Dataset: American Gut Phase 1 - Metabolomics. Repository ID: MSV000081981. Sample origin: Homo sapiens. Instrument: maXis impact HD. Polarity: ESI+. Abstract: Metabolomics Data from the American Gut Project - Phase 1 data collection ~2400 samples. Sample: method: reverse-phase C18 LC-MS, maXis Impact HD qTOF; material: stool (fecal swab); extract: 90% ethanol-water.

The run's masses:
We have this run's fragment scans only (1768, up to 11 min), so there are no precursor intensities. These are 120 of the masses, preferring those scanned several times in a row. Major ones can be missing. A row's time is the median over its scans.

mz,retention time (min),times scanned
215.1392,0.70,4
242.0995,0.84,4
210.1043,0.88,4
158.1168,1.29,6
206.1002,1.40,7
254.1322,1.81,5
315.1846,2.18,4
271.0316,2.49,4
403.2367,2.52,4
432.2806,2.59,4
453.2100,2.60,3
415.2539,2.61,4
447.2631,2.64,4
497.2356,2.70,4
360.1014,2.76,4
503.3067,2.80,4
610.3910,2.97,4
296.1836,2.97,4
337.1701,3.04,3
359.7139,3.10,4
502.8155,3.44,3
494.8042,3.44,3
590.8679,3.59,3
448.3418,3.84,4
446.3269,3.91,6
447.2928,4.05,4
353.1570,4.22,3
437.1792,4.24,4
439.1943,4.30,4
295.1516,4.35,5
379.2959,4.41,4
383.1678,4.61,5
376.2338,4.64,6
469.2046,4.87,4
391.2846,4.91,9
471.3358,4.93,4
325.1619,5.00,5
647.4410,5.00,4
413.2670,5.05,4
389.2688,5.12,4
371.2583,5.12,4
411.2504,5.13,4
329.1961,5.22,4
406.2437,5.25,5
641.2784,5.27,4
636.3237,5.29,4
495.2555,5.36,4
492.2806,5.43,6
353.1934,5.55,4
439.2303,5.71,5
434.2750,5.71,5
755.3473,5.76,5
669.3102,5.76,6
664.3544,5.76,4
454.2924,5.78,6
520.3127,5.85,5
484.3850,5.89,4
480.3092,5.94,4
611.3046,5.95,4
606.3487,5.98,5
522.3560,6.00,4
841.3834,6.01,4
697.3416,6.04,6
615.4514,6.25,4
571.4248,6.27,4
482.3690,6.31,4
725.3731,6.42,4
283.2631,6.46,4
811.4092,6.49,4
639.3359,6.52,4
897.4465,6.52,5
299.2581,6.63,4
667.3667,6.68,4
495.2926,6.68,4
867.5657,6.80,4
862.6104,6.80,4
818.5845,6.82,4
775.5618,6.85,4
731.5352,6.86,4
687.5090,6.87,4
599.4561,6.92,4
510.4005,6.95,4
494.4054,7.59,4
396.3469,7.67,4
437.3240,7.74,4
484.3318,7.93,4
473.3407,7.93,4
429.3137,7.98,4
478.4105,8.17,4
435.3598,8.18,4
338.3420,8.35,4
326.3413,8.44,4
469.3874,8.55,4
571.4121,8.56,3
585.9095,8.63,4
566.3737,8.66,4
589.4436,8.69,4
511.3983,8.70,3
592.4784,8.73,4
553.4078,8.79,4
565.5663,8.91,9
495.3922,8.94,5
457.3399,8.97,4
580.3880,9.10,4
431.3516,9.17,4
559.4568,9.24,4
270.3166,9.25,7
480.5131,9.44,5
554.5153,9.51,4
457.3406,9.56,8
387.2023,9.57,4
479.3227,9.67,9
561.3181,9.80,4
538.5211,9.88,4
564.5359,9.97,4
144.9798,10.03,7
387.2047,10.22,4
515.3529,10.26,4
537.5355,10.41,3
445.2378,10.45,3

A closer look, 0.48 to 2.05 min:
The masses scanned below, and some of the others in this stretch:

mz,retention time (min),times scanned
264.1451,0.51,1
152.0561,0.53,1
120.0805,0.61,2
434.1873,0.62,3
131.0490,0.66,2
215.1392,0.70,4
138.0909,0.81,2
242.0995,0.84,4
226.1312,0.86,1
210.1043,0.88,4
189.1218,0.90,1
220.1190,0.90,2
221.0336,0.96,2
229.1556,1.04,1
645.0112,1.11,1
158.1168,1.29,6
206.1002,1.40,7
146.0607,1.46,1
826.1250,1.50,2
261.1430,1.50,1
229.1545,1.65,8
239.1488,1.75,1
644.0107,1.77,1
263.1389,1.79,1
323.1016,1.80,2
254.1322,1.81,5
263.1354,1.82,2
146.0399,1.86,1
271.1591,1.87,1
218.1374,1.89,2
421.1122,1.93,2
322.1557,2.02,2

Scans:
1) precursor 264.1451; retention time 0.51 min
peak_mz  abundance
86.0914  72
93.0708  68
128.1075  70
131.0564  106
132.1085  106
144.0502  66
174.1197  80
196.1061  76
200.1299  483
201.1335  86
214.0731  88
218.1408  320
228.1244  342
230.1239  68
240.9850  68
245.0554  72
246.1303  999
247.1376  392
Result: Composition C11H22NO6+; not identified further. A better scan would help confirm this. Much of the strong signal is not assigned to this ion.

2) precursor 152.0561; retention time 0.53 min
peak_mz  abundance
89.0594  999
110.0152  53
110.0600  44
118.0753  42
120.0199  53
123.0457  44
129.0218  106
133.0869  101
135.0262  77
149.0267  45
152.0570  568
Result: Composition C5H6N5O+; not identified further. A better scan would help confirm this. Much of the strong signal is not assigned to this ion.

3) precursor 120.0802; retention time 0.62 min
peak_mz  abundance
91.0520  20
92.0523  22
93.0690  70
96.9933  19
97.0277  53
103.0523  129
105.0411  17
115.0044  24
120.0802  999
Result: Tentative composition C8H10N+.

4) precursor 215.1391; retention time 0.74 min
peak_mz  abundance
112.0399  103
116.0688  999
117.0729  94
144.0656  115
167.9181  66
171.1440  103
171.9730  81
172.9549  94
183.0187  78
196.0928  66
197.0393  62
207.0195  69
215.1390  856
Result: Composition C10H19N2O3+; not identified further. A better scan would help confirm this.

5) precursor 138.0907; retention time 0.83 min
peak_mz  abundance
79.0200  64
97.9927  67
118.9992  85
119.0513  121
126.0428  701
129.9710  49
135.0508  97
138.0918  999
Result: Tentative composition C8H12NO+. A better scan would help confirm this.

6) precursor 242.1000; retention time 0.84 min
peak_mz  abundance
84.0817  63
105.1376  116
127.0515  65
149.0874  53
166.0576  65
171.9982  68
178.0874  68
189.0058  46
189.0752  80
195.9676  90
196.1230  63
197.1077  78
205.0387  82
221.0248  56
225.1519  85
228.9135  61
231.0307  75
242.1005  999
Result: Composition C9H17NNaO5+; not identified further. This ion alone may not settle the call.

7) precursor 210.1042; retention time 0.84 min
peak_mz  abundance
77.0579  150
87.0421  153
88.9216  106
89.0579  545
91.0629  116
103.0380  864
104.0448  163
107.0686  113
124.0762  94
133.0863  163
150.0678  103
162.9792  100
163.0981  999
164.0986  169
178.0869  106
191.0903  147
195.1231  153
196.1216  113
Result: No confident formula. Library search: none.

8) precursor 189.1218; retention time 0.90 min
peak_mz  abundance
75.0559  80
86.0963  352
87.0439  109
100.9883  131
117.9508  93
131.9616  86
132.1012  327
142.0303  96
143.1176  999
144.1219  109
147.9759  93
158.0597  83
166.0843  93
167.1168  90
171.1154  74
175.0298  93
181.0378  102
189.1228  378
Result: Small ions: 143.1176 C7H15N2O+, 87.0439 C4H7O2+, 86.0963 C5H12N+. Possible markers: 86.0963 (leucine or isoleucine immonium). No confident formula. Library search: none.

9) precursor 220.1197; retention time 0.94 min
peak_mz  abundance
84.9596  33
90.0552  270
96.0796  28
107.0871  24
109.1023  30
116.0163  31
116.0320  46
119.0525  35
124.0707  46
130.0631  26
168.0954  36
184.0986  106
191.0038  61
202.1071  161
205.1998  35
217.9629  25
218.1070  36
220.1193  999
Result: Losses from the precursor: 2 H2O to 184.0986. Small ions: 96.0796 C6H10N+, 90.0552 C3H8NO2+. No confident formula. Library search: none.

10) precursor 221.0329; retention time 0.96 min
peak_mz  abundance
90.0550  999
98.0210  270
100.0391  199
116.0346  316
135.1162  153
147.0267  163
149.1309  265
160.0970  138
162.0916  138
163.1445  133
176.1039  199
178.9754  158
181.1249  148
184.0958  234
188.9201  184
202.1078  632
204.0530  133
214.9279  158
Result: Small ions: 116.0346 C4H6NO3+, 100.0391 C4H6NO2+, 90.0550 C3H8NO2+. No confident formula. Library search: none.

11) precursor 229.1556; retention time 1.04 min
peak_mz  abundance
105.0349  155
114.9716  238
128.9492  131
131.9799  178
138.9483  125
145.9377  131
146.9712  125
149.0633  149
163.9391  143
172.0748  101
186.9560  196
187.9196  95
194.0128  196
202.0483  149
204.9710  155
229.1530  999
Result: Tentative composition C11H21N2O3+. A better scan would help confirm this. Much of the strong signal is not assigned to this ion.

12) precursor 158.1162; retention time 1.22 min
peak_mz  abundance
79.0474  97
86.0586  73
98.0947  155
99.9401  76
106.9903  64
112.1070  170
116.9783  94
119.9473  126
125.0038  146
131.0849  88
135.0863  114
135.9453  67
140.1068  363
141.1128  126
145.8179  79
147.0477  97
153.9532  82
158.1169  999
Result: Losses from the precursor: C2H4O2 to 98.0947. Small ions: 140.1068 C8H14NO+. No confident formula. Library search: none.

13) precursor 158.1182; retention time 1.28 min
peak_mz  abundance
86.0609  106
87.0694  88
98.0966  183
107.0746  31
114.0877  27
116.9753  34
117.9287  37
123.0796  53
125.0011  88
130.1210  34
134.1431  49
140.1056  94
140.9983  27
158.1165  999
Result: C8H16NO2+; most likely C8H15NO2 as [M+H]+. No structure assigned.

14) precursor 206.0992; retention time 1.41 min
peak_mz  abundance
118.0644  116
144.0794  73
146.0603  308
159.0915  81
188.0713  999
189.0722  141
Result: Small ions: 144.0794 C10H10N+, 118.0644 C8H8N+. No confident formula. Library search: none.

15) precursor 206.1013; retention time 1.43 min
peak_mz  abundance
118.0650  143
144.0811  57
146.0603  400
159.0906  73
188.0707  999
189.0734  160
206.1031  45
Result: Small ions: 144.0811 C10H10N+, 118.0650 C8H8N+. No confident formula. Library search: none.

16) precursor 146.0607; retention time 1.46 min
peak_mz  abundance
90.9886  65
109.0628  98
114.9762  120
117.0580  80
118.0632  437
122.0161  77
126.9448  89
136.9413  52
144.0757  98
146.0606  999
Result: Tentative composition C9H8NO+. A better scan would help confirm this.

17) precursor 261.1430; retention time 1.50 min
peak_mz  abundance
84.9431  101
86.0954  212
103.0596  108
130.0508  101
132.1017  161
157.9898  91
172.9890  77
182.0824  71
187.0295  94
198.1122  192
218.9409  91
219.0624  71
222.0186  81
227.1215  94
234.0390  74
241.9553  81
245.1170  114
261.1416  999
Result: Tentative composition C11H21N2O5+. A better scan would help confirm this.

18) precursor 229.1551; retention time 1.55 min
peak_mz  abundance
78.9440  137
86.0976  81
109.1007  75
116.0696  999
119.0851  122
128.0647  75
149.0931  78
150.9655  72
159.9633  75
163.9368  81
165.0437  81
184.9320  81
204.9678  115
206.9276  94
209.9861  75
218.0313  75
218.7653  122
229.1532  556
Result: C11H21N2O3+; most likely C11H20N2O3 as [M+H]+. No structure assigned. Class: Carboxylic acids and derivatives. A better scan would help confirm this.
Ranked candidates for C11H20N2O3 [M+H]+:
  H-Ile-Pro-OH, CCC(C)C(N)C(=O)N1CCCC1C(=O)O 17%
  Leucylproline, CC(C)CC(N)C(=O)N1CCCC1C(=O)O 13%
  not listed 70%
Fragment ions:
  m/z 109.1007 C8H13+ (loss of C3H8N2O3)
  m/z 116.0696 C5H10NO2+ (loss of C6H11NO)
  m/z 119.0851 C9H11+
  m/z 229.1532 C11H21N2O3+ (precursor)

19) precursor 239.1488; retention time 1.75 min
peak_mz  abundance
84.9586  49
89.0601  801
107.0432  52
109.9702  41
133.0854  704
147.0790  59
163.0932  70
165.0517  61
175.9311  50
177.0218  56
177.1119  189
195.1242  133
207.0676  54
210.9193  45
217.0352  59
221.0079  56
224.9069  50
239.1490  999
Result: Likely pentaethylene glycol, OCCOCCOCCOCCOCCO (C10H22O6, [M+H]+). Class: Organooxygen compounds. A better scan would help confirm this.
Ranked candidates for C10H22O6 [M+H]+:
  pentaethylene glycol, OCCOCCOCCOCCOCCO 83%
  not listed 17%
Fragment ions:
  m/z 89.0601 C4H9O2+ from *CCOCCO
  m/z 239.1490 C10H23O6+ (precursor)

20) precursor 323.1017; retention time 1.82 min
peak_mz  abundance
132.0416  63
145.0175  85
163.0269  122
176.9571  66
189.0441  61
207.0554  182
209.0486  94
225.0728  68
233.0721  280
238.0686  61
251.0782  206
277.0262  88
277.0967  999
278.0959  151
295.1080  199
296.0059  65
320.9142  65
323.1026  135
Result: Tentative composition C18H15N2O4+. A better scan would help confirm this.
Fragment ions:
  m/z 207.0554 C13H7N2O+ (loss of C5H8O3)
  m/z 277.0967 C17H13N2O2+ (loss of CH2O2)
  m/z 295.1080 C17H15N2O3+ (loss of CO)
  m/z 323.1026 C18H15N2O4+ (precursor)

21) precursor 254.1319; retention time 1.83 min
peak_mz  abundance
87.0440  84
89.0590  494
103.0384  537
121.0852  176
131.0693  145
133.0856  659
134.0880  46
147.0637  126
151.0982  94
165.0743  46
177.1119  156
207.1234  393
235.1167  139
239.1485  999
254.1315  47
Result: No confident formula. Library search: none.

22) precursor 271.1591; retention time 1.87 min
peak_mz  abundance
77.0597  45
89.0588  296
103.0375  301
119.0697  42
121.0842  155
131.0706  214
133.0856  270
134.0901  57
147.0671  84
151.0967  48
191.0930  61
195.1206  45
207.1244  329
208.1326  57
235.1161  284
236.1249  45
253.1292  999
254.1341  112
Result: No confident formula. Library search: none.

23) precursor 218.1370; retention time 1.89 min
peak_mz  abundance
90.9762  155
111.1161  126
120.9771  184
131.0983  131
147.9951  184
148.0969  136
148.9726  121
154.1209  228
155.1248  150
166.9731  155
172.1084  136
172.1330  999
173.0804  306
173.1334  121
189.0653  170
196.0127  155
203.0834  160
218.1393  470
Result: Losses from the precursor: CH2O2 + H2O to 154.1209. Small ions: 172.1330 C9H18NO2+, 148.0969 C6H14NO3+, 111.1161 C8H15+. No confident formula. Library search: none.

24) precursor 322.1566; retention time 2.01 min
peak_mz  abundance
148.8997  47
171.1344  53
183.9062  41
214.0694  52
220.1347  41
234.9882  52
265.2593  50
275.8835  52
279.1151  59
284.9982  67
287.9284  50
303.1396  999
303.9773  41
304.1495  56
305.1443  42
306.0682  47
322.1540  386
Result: Tentative composition C19H20N3O2+. A better scan would help confirm this.

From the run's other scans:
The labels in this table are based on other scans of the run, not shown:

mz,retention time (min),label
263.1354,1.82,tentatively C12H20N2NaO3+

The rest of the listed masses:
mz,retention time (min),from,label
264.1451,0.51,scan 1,probably C11H22NO6+ (the spectrum may be mixed)
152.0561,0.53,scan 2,probably C5H6N5O+ (the spectrum may be mixed)
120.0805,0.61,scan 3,tentatively C8H10N+
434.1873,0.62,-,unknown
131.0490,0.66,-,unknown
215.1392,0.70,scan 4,probably C10H19N2O3+
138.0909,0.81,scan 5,tentatively C8H12NO+
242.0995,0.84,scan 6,probably C9H17NNaO5+
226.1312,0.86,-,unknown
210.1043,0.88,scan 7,unknown
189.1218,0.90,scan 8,unknown
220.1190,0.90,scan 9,unknown
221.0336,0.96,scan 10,unknown
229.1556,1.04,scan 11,tentatively C11H21N2O3+ (the spectrum may be mixed)
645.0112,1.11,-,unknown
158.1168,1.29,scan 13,probably C8H15NO2 [M+H]+
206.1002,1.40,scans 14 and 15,unknown
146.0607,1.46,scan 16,tentatively C9H8NO+
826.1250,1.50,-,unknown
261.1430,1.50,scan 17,tentatively C11H21N2O5+
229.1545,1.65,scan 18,probably C11H20N2O3 [M+H]+
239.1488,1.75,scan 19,"likely pentaethylene glycol, C10H22O6 [M+H]+, usually a lab contaminant"
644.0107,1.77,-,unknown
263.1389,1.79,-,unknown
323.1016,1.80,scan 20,tentatively C18H15N2O4+
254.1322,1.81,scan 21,unknown
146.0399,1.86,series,"probably a PEG-type polymer or detergent, one of a series 44.026 Da apart in neutral mass"
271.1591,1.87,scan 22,unknown
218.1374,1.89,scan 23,unknown
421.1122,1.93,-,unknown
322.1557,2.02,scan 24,tentatively C19H20N3O2+